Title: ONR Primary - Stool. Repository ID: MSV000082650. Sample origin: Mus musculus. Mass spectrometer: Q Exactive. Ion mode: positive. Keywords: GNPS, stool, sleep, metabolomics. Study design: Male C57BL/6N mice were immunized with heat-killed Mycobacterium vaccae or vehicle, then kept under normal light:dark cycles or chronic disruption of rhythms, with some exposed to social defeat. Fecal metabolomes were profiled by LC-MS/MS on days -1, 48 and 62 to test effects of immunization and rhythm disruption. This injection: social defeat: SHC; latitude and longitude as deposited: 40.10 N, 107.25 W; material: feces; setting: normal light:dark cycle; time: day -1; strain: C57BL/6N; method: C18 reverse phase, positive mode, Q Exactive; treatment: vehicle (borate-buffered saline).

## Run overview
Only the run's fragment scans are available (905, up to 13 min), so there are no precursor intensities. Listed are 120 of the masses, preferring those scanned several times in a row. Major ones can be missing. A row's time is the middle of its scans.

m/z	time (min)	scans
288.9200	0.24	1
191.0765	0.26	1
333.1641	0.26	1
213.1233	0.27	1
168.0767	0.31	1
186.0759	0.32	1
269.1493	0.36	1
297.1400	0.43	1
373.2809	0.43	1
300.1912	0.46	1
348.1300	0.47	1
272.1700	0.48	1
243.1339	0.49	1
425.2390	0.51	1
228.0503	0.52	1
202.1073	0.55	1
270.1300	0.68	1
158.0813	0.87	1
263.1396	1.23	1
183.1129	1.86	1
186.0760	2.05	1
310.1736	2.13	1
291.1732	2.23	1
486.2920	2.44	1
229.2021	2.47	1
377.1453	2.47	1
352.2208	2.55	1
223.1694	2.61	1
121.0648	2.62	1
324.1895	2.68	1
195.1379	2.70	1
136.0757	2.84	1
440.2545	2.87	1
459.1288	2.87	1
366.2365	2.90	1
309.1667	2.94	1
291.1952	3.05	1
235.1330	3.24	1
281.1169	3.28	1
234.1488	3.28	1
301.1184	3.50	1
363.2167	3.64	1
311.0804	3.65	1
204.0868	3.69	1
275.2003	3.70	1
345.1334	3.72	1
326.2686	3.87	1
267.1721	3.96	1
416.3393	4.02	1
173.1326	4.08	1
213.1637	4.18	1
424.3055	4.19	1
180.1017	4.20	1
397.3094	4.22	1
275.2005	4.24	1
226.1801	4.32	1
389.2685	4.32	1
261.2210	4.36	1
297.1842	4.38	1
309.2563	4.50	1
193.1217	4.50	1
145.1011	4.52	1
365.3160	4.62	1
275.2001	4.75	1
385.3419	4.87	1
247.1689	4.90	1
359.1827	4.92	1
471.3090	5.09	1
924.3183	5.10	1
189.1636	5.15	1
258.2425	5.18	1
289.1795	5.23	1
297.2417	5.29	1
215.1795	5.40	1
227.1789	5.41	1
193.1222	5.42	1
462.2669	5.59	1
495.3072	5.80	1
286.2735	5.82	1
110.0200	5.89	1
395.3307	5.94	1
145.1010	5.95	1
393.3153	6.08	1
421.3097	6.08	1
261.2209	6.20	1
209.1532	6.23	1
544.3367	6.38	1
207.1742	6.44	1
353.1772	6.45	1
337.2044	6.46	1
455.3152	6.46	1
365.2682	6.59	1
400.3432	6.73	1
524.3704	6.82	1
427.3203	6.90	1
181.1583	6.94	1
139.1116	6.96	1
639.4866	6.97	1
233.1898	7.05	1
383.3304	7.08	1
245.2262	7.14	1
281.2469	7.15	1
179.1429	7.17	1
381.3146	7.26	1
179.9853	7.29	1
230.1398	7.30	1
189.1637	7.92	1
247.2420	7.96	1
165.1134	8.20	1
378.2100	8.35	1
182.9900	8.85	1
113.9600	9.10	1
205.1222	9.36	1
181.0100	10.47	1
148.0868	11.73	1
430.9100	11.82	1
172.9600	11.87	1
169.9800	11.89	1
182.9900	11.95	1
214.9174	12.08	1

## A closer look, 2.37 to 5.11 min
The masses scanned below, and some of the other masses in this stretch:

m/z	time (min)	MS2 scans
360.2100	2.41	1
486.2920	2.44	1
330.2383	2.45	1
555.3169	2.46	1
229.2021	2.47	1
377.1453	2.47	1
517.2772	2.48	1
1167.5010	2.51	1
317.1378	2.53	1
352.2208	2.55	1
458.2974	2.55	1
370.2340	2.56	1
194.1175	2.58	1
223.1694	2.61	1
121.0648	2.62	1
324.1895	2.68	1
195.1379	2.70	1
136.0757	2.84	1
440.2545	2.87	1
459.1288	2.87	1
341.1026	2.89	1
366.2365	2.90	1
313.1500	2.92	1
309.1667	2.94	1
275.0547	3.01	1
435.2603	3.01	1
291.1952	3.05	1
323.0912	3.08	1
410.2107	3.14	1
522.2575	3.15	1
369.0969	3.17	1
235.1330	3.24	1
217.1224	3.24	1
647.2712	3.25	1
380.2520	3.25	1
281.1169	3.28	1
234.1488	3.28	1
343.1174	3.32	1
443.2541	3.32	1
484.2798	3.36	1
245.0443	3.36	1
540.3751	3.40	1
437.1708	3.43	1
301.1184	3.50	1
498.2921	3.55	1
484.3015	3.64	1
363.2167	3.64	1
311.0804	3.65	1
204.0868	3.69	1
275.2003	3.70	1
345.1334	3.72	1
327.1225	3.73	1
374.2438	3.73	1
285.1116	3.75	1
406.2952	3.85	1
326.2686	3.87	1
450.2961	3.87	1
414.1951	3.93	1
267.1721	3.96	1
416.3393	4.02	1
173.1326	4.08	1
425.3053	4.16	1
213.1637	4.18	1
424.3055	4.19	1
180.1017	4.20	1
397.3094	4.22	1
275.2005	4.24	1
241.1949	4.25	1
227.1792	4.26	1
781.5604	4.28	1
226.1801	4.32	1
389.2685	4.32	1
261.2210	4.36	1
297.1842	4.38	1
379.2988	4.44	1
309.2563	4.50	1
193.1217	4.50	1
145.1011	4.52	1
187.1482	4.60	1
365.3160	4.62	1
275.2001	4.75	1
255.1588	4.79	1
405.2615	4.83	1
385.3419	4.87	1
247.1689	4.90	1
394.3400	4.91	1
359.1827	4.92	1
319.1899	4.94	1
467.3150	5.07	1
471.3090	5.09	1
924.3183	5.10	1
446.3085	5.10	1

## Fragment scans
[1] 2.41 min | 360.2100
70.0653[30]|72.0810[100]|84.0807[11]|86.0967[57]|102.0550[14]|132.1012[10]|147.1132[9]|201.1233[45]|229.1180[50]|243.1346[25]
Fragments with one fitting formula: 147.1132 C6H15N2O2+, 102.0550 C4H8NO2+, 86.0967 C5H12N+, 84.0807 C5H10N+, 72.0810 C4H10N+, 70.0653 C4H8N+. No confident formula. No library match.

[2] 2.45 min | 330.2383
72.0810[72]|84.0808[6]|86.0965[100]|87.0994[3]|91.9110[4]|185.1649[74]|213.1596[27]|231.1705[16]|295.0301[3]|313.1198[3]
C16H32N3O4+; most likely C16H31N3O4 as [M+H]+. No structure assigned.
Peak assignments:
72.0810 C4H10N+
84.0808 C5H10N+
86.0965 C5H12N+
185.1649 C10H21N2O+
213.1596 C11H21N2O2+
231.1705 C11H23N2O3+ (loss of C5H9NO)
Candidates for C16H31N3O4 [M+H]+, with the chance of each:
Leu-Val-Val, CC(C)CC(N)C(=O)NC(C(=O)NC(C(=O)O)C(C)C)C(C)C: 0.11
Ile-Val-Val, CCC(C)C(N)C(=O)NC(C(=O)NC(C(=O)O)C(C)C)C(C)C: 0.05
Val-Ile-Val, CCC(C)C(NC(=O)C(N)C(C)C)C(=O)NC(C(=O)O)C(C)C: 0.05
Val-Leu-Val, CC(C)CC(NC(=O)C(N)C(C)C)C(=O)NC(C(=O)O)C(C)C: 0.03
other: 0.76

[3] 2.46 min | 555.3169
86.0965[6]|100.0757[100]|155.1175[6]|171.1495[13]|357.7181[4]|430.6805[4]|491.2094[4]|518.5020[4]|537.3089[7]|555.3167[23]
C30H43N4O6+; most likely C30H42N4O6 as [M+H]+. No structure assigned. This scan alone may not settle the call.
Peak assignments:
86.0965 C5H12N+
100.0757 C5H10NO+
155.1175 C8H15N2O+
171.1495 C9H19N2O+
537.3089 C30H41N4O5+ (loss of H2O)
555.3167 C30H43N4O6+ (precursor)

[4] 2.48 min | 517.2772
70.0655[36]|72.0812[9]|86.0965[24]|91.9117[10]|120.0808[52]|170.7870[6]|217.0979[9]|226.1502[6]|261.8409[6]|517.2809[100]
C28H38N4NaO4+; most likely C28H38N4O4 as [M+Na]+. No structure assigned. Another ion of the same compound would help confirm this.
Peak assignments:
70.0655 C4H8N+
72.0812 C4H10N+
86.0965 C5H12N+
120.0808 C8H10N+
517.2809 C28H38N4NaO4+ (precursor)

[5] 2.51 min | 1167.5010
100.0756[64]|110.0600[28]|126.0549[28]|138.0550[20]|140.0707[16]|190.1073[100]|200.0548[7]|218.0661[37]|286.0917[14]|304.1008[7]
Fragments with one fitting formula: 140.0707 C7H10NO2+, 138.0550 C7H8NO2+, 126.0549 C6H8NO2+, 110.0600 C6H8NO+, 100.0756 C5H10NO+. No confident formula. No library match.

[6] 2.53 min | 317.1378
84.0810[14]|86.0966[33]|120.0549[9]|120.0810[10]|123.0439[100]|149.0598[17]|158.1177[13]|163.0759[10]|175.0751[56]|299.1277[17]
Neutral losses: H2O to 299.1277. Fragments with one fitting formula: 158.1177 C8H16NO2+, 123.0439 C7H7O2+, 120.0810 C8H10N+, 86.0966 C5H12N+, 84.0810 C5H10N+. No confident formula. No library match.

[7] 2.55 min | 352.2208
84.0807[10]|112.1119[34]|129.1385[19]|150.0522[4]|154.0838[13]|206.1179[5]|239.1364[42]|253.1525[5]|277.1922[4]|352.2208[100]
Tentative composition C16H31N3NaO4+.
Peak assignments:
84.0807 C5H10N+
112.1119 C7H14N+
129.1385 C7H17N2+
150.0522 C6H9NNaO2+
154.0838 C6H13NNaO2+
239.1364 C10H20N2NaO3+
253.1525 C11H22N2NaO3+ (loss of C5H9NO)
277.1922 C16H25N2O2+
352.2208 C16H31N3NaO4+ (precursor)

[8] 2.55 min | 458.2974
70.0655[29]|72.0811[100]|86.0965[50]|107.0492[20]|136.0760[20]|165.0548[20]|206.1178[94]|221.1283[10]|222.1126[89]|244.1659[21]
C21H40N5O6+; most likely C21H39N5O6 as [M+H]+. No structure assigned. Likely class: Polypeptides. This scan alone may not settle the call.
Peak assignments:
70.0655 C4H8N+
72.0811 C4H10N+
86.0965 C5H12N+
107.0492 C7H7O+
136.0760 C8H10NO+
165.0548 C9H9O3+
206.1178 C12H16NO2+
221.1283 C12H17N2O2+
222.1126 C12H16NO3+
244.1659 C11H22N3O3+
Candidates for C21H39N5O6 [M+H]+, with the chance of each:
CC(C)CC(N)C(=O)NC(C(=O)N1CCCC1C(=O)NC(CCCCN)C(=O)O)C(C)O (in silico): 0.10
other: 0.90

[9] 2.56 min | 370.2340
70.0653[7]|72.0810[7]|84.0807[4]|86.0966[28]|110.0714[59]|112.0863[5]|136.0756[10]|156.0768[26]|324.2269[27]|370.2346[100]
Tentative composition C18H32N3O5+.
Peak assignments:
70.0653 C4H8N+
72.0810 C4H10N+
84.0807 C5H10N+
86.0966 C5H12N+
110.0714 C5H8N3+
112.0863 C5H10N3+
136.0756 C8H10NO+
156.0768 C6H10N3O2+
370.2346 C18H32N3O5+ (precursor)

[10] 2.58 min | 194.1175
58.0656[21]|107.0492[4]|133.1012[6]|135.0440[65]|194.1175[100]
[M]+ of C11H16NO2; best candidate, uncertain: (4-carboxyphenyl)methyl-trimethylazanium, C[N+](C)(C)Cc1ccc(C(=O)O)cc1.
Peak assignments:
58.0656 C3H8N+
107.0492 C7H7O+ (loss of C4H9NO)
133.1012 C10H13+ (loss of CH3NO2)
135.0440 C8H7O2+ (loss of C3H9N)
194.1175 C11H16NO2+ (precursor)
Candidates for C11H16NO2 [M]+, with the chance of each:
(4-carboxyphenyl)methyl-trimethylazanium, C[N+](C)(C)Cc1ccc(C(=O)O)cc1: 0.58
(3-carboxyphenyl)methyl-trimethylazanium, C[N+](C)(C)Cc1cccc(C(=O)O)c1: 0.06
other: 0.36

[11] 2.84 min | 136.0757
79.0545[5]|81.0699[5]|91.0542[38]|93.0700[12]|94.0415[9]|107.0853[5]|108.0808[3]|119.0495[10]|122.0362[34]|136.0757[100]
Composition C8H10NO+; not identified further. This scan alone may not settle the call.
Peak assignments:
79.0545 C6H7+ (loss of C2H3NO)
81.0699 C6H9+ (loss of C2HNO)
91.0542 C7H7+ (loss of CH3NO)
93.0700 C7H9+ (loss of HNCO)
94.0415 C6H6O+•
108.0808 C7H10N+ (loss of CO)
119.0495 C8H7O+ (loss of NH3)
136.0757 C8H10NO+ (precursor)

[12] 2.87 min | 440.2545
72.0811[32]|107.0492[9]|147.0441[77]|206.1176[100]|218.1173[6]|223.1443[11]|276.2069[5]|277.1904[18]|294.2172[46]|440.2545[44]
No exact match. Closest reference: Dicoumaroyl Spermidine, O=C(C=Cc1ccc(O)cc1)NCCCCNCCCNC(=O)C=Cc1ccc(O)cc1 ([M+H]+ 438.2387), shifted by +2.0157 (+H2). Ion C25H34N3O4+, neutral C25H33N3O4. Most simply two more hydrogens (a reduced form), position undetermined. The formula is firmer than the structure.
Peak assignments:
72.0811 C4H10N+
147.0441 C9H7O2+
206.1176 C12H16NO2+
223.1443 C12H19N2O2+
276.2069 C16H26N3O+
277.1904 C16H25N2O2+
294.2172 C16H28N3O2+
440.2545 C25H34N3O4+ (precursor)

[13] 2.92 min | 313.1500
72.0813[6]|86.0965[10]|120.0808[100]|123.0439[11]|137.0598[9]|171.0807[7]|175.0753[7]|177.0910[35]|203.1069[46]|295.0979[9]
Fragments with one fitting formula: 120.0808 C8H10N+, 86.0965 C5H12N+, 72.0813 C4H10N+. Formula candidates: C13H21N4O5+ 0.24. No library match.

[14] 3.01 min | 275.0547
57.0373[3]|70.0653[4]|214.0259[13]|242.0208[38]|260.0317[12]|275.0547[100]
C14H11O6+; most likely C14H10O6 as [M+H]+. No structure assigned.
Peak assignments:
260.0317 C13H8O6+•
275.0547 C14H11O6+ (precursor)

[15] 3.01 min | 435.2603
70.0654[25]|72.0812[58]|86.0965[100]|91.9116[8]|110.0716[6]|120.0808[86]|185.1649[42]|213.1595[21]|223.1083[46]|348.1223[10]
C22H35N4O5+; most likely C22H34N4O5 as [M+H]+. No structure assigned. Likely class: Polypeptides.
Peak assignments:
70.0654 C4H8N+
72.0812 C4H10N+
86.0965 C5H12N+
110.0716 C5H8N3+
120.0808 C8H10N+
185.1649 C10H21N2O+
213.1595 C11H21N2O2+
223.1083 C11H15N2O3+
Candidates for C22H34N4O5 [M+H]+, with the chance of each:
CC(C)CC(NC(=O)C(N)C(C)C)C(=O)NC(Cc1ccccc1)C(=O)NCC(=O)O (in silico): 0.12
CCC(C)C(NC(=O)C(N)C(C)C)C(=O)NC(Cc1ccccc1)C(=O)NCC(=O)O (in silico): 0.03
other: 0.85

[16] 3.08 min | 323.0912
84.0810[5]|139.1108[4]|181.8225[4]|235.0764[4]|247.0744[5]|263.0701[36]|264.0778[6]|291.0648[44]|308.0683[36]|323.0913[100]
Level 4: C19H15O5+.
Peak assignments:
235.0764 C16H11O2+ (loss of C3H4O3)
247.0744 C17H11O2+ (loss of C2H4O3)
263.0701 C17H11O3+ (loss of C2H4O2)
264.0778 C17H12O3+•
291.0648 C18H11O4+ (loss of CH4O)
308.0683 C18H12O5+•
323.0913 C19H15O5+ (precursor)

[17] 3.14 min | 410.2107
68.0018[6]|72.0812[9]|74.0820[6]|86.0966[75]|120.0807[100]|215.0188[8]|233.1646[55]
C20H32N3O4S+; most likely C20H31N3O4S as [M+H]+. No structure assigned. Likely class: Polypeptides.
Peak assignments:
72.0812 C4H10N+
86.0966 C5H12N+
120.0807 C8H10N+
233.1646 C14H21N2O+
Candidates for C20H31N3O4S [M+H]+, with the chance of each:
Leu-Phe-Met, CSCCC(NC(=O)C(Cc1ccccc1)NC(=O)C(N)CC(C)C)C(=O)O: 0.06
Ile-Phe-Met, CCC(C)C(N)C(=O)NC(Cc1ccccc1)C(=O)NC(CCSC)C(=O)O: 0.06
other: 0.88

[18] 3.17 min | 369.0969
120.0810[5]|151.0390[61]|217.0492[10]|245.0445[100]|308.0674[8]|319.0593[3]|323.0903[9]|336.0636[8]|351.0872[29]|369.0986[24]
Composition C20H17O7+; not identified further.
Peak assignments:
151.0390 C8H7O3+
217.0492 C12H9O4+
245.0445 C13H9O5+
323.0903 C19H15O5+ (loss of CH2O2)
351.0872 C20H15O6+ (loss of H2O)
369.0986 C20H17O7+ (precursor)

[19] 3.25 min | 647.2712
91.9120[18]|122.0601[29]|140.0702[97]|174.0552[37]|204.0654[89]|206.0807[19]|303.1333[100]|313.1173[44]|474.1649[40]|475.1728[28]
C34H39N4O9+; most likely C34H38N4O9 as [M+H]+. No structure assigned.
Peak assignments:
122.0601 C7H8NO+
140.0702 C7H10NO2+
174.0552 C10H8NO2+
204.0654 C11H10NO3+
206.0807 C11H12NO3+
303.1333 C16H19N2O4+
313.1173 C17H17N2O4+
474.1649 C26H24N3O6+
475.1728 C23H27N2O9+
Candidates for C34H38N4O9 [M+H]+, with the chance of each:
COC(=O)C1C(=O)c2c([nH]c(Cc3[nH]c(C=O)c(C)c3CCO)c2C)C1c1[nH]c(C=C2NC(=O)C(CO)=C2C)c(C)c1CCC(=O)O (in silico): 0.15
other: 0.85

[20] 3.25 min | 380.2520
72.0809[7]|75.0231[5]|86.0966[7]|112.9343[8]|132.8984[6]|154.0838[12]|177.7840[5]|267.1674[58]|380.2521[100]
C18H35N3NaO4+; most likely C18H35N3O4 as [M+Na]+. No structure assigned.
Peak assignments:
72.0809 C4H10N+
86.0966 C5H12N+
154.0838 C6H13NNaO2+
267.1674 C12H24N2NaO3+
380.2521 C18H35N3NaO4+ (precursor)
Candidates for C18H35N3O4 [M+Na]+, with the chance of each:
Leu-Ile-Ile, CCC(C)C(NC(=O)C(NC(=O)C(N)CC(C)C)C(C)CC)C(=O)O: 0.04
Leu-Leu-Ile, CCC(C)C(NC(=O)C(CC(C)C)NC(=O)C(N)CC(C)C)C(=O)O: 0.04
Leu-leu-leu, CC(C)CC(N)C(=O)NC(CC(C)C)C(=O)NC(CC(C)C)C(=O)O: 0.04
Ile-Leu-Ile, CCC(C)C(N)C(=O)NC(CC(C)C)C(=O)NC(C(=O)O)C(C)CC: 0.03
other: 0.85

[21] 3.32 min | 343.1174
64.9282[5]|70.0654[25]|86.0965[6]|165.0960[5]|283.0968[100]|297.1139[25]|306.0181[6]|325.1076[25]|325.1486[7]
Neutral losses: H2O to 325.1076, C2H4O2 to 283.0968. Fragments with one fitting formula: 86.0965 C5H12N+, 70.0654 C4H8N+. Formula candidates: C17H21ClN2NaO2+ 0.12; C20H15N4O2+ 0.10. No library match.

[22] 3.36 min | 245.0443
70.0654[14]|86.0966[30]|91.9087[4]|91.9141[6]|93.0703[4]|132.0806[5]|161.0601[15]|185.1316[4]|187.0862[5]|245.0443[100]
Fragments with one fitting formula: 93.0703 C7H9+, 70.0654 C4H8N+. No confident formula. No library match.

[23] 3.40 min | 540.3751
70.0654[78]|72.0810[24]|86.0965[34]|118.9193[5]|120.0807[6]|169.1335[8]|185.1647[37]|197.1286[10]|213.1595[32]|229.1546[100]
Composition C27H50N5O6+; not identified further.
Peak assignments:
70.0654 C4H8N+
72.0810 C4H10N+
86.0965 C5H12N+
120.0807 C8H10N+
169.1335 C9H17N2O+
185.1647 C10H21N2O+
197.1286 C10H17N2O2+
213.1595 C11H21N2O2+
229.1546 C11H21N2O3+

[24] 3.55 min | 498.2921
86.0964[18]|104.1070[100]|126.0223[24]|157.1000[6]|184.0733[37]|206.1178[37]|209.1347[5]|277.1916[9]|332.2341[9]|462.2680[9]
Fragments with one fitting formula: 104.1070 C5H14NO+, 86.0964 C5H12N+. No confident formula. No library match.

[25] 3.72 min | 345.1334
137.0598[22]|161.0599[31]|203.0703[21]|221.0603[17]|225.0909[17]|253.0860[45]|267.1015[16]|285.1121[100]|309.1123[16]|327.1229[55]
C19H21O6+; most likely C19H20O6 as [M+H]+. No structure assigned.
Peak assignments:
137.0598 C8H9O2+
161.0599 C10H9O2+
203.0703 C12H11O3+
225.0909 C15H13O2+
253.0860 C16H13O3+ (loss of C3H8O3)
267.1015 C17H15O3+ (loss of C2H6O3)
285.1121 C17H17O4+ (loss of C2H4O2)
309.1123 C19H17O4+ (loss of 2 H2O)
327.1229 C19H19O5+ (loss of H2O)

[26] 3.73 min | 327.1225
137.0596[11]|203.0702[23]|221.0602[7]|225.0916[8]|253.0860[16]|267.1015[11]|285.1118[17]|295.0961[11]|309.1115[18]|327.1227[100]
Comes out with scan 25, and together they fit one molecule, C19H20O6, as [M+H]+ there and [M+H-H2O]+ here. So this ion is probably C19H19O5+.
Peak assignments:
137.0596 C8H9O2+
203.0702 C12H11O3+
221.0602 C15H9O2+
225.0916 C15H13O2+
253.0860 C16H13O3+ (loss of C3H6O2)
267.1015 C17H15O3+ (loss of C2H4O2)
285.1118 C17H17O4+ (loss of C2H2O)
295.0961 C18H15O4+ (loss of CH4O)
309.1115 C19H17O4+ (loss of H2O)
327.1227 C19H19O5+ (precursor)

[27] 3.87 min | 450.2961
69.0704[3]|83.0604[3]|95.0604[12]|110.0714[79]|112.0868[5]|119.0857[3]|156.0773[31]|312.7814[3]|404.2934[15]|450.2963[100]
C24H40N3O5+; most likely C24H39N3O5 as [M+H]+. No structure assigned.
Peak assignments:
69.0704 C5H9+
95.0604 C5H7N2+
110.0714 C5H8N3+
112.0868 C5H10N3+
156.0773 C6H10N3O2+
450.2963 C24H40N3O5+ (precursor)

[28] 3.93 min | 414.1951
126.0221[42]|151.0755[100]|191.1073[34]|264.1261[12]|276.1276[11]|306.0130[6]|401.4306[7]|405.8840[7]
C20H32NO6S+; most likely C20H31NO6S as [M+H]+. No structure assigned. Likely class: Benzopyrans.
Peak assignments:
126.0221 C2H8NO3S+
151.0755 C9H11O2+
191.1073 C12H15O2+
264.1261 C11H22NO4S+
276.1276 C12H22NO4S+
Candidates for C20H31NO6S [M+H]+, with the chance of each:
Cc1c(O)cc2c(c1C)OC(C)(CCCC(C)C(=O)NCCS(=O)(=O)O)CC2 (in silico): 0.21
other: 0.79

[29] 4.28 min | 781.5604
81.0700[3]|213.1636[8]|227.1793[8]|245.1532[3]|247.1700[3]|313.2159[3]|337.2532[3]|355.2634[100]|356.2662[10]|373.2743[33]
Composition C48H77O8+; not identified further. Likely class: Steroids and steroid derivatives.
Peak assignments:
213.1636 C16H21+
227.1793 C17H23+
355.2634 C24H35O2+
373.2743 C24H37O3+

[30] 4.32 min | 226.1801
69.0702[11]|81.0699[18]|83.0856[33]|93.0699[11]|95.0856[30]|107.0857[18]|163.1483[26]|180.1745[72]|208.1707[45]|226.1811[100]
Composition C13H24NO2+; not identified further.
Peak assignments:
69.0702 C5H9+
81.0699 C6H9+
83.0856 C6H11+
93.0699 C7H9+
95.0856 C7H11+
107.0857 C8H11+
163.1483 C12H19+ (loss of CH5NO2)
180.1745 C12H22N+ (loss of CH2O2)
208.1707 C13H22NO+ (loss of H2O)
226.1811 C13H24NO2+ (precursor)

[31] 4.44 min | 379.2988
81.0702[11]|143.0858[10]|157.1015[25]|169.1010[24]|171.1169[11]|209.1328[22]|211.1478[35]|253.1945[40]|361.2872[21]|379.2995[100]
Composition C27H39O+; not identified further. Likely class: Steroids and steroid derivatives.
Peak assignments:
81.0702 C6H9+
143.0858 C11H11+
157.1015 C12H13+
169.1010 C13H13+
171.1169 C13H15+
209.1328 C16H17+
211.1478 C16H19+
253.1945 C19H25+
379.2995 C27H39O+ (precursor)

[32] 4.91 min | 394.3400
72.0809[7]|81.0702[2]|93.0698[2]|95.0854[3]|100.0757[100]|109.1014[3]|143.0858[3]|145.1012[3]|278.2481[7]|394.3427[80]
C23H44N3O2+; most likely C23H43N3O2 as [M+H]+. No structure assigned.
Peak assignments:
72.0809 C4H10N+
100.0757 C5H10NO+
278.2481 C18H32NO+
394.3427 C23H44N3O2+ (precursor)
Candidates for C23H43N3O2 [M+H]+, with the chance of each:
CCCCCC=CCC=CCCCC(=O)NCCCCNCCCNC(C)=O (in silico): 0.15
other: 0.85

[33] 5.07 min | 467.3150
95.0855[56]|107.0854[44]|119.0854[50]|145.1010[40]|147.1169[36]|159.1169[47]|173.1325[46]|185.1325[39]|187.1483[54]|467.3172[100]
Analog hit: Asiatic Acid | CC1CCC2(C(=O)O)CCC3(C)C(=CCC4C5(C)CC(O)C(O)C(C)(CO)C5CCC43C)C2C1C | [M+H-H2O]+ | delta -4.0313 | -H4. Ion formula C30H43O4+. The link is tentative.
Peak assignments:
95.0855 C7H11+
107.0854 C8H11+
119.0854 C9H11+
145.1010 C11H13+
147.1169 C11H15+
159.1169 C12H15+
173.1325 C13H17+
185.1325 C14H17+
187.1483 C14H19+
467.3172 C30H43O4+ (precursor)

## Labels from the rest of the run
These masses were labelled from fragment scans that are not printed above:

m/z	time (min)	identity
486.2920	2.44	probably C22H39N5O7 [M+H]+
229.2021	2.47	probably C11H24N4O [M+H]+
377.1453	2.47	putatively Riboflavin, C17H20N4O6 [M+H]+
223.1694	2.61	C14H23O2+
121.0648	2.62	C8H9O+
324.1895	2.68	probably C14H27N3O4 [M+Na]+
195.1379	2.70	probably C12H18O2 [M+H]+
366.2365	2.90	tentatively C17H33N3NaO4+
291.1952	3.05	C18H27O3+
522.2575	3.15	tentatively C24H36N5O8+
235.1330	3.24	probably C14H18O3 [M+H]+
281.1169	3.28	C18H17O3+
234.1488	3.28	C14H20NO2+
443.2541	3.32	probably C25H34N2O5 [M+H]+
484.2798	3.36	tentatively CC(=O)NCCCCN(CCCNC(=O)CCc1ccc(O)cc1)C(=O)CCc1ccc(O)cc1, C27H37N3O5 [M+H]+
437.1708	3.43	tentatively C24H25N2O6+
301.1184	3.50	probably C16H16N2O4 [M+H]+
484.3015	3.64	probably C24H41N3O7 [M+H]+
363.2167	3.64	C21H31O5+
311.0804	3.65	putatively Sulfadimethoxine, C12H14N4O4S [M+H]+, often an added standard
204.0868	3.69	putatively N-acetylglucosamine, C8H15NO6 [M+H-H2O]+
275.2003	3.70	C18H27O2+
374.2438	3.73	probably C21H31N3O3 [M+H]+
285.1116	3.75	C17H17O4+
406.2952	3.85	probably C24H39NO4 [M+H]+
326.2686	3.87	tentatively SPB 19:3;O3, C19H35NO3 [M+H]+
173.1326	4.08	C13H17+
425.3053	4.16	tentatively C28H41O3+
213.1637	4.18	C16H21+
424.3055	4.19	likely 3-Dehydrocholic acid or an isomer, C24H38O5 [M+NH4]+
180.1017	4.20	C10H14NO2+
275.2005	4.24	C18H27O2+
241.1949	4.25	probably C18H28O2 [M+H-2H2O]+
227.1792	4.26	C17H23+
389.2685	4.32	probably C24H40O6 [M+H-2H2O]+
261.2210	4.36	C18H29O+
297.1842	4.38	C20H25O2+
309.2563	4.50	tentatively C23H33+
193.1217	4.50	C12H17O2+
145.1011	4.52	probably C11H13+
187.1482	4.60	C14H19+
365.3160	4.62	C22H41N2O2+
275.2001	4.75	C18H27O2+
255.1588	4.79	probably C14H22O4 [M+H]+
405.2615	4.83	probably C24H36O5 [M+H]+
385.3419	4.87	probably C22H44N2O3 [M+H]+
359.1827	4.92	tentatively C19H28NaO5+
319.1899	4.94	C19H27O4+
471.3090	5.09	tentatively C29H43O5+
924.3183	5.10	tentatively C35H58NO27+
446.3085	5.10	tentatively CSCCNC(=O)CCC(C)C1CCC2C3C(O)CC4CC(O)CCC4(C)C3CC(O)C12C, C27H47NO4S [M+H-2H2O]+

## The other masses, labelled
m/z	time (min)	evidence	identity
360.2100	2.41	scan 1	unlabelled
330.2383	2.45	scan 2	probably C16H31N3O4 [M+H]+
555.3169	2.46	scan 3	probably C30H42N4O6 [M+H]+
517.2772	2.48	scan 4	probably C28H38N4O4 [M+Na]+
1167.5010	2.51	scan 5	unlabelled
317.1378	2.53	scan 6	unlabelled
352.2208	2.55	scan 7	tentatively C16H31N3NaO4+
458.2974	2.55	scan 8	probably C21H39N5O6 [M+H]+
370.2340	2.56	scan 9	tentatively C18H32N3O5+
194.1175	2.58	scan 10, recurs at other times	tentatively (4-carboxyphenyl)methyl-trimethylazanium, C11H16NO2 [M]+, usually a lab contaminant (perhaps background, or a peak's tail)
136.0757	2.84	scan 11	probably C8H10NO+
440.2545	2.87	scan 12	probably C25H33N3O4 [M+H]+
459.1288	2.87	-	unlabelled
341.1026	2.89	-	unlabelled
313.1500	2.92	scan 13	unlabelled
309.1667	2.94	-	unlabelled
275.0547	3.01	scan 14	probably C14H10O6 [M+H]+
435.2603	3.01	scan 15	probably C22H34N4O5 [M+H]+
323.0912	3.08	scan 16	C19H15O5+
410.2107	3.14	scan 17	probably C20H31N3O4S [M+H]+
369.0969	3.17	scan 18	C20H17O7+
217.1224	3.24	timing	probably [M+H-H2O]+ of the molecule that gives 235.1330 (C14H18O3)
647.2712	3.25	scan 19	probably C34H38N4O9 [M+H]+
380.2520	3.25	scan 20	probably C18H35N3O4 [M+Na]+
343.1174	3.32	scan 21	unlabelled
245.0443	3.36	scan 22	unlabelled
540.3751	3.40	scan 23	C27H50N5O6+
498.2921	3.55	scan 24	unlabelled
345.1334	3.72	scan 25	probably C19H20O6 [M+H]+
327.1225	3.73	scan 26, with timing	probably [M+H-H2O]+ of the molecule that gives 345.1334 (C19H20O6)
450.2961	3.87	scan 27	probably C24H39N3O5 [M+H]+
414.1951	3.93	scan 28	probably C20H31NO6S [M+H]+
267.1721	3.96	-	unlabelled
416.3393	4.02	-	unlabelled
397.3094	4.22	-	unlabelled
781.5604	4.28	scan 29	C48H77O8+
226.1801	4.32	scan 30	C13H24NO2+
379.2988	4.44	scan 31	C27H39O+
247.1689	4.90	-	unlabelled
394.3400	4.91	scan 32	probably C23H43N3O2 [M+H]+
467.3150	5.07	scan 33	C30H43O4+

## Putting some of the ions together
- At 3.24 min, 2 masses probably come from one molecule, C14H18O3: 235.1330 [M+H]+ and 217.1224 [M+H-H2O]+.
- At 3.72 min, 2 masses probably come from one molecule, C19H20O6: 345.1334 [M+H]+ and 327.1225 [M+H-H2O]+.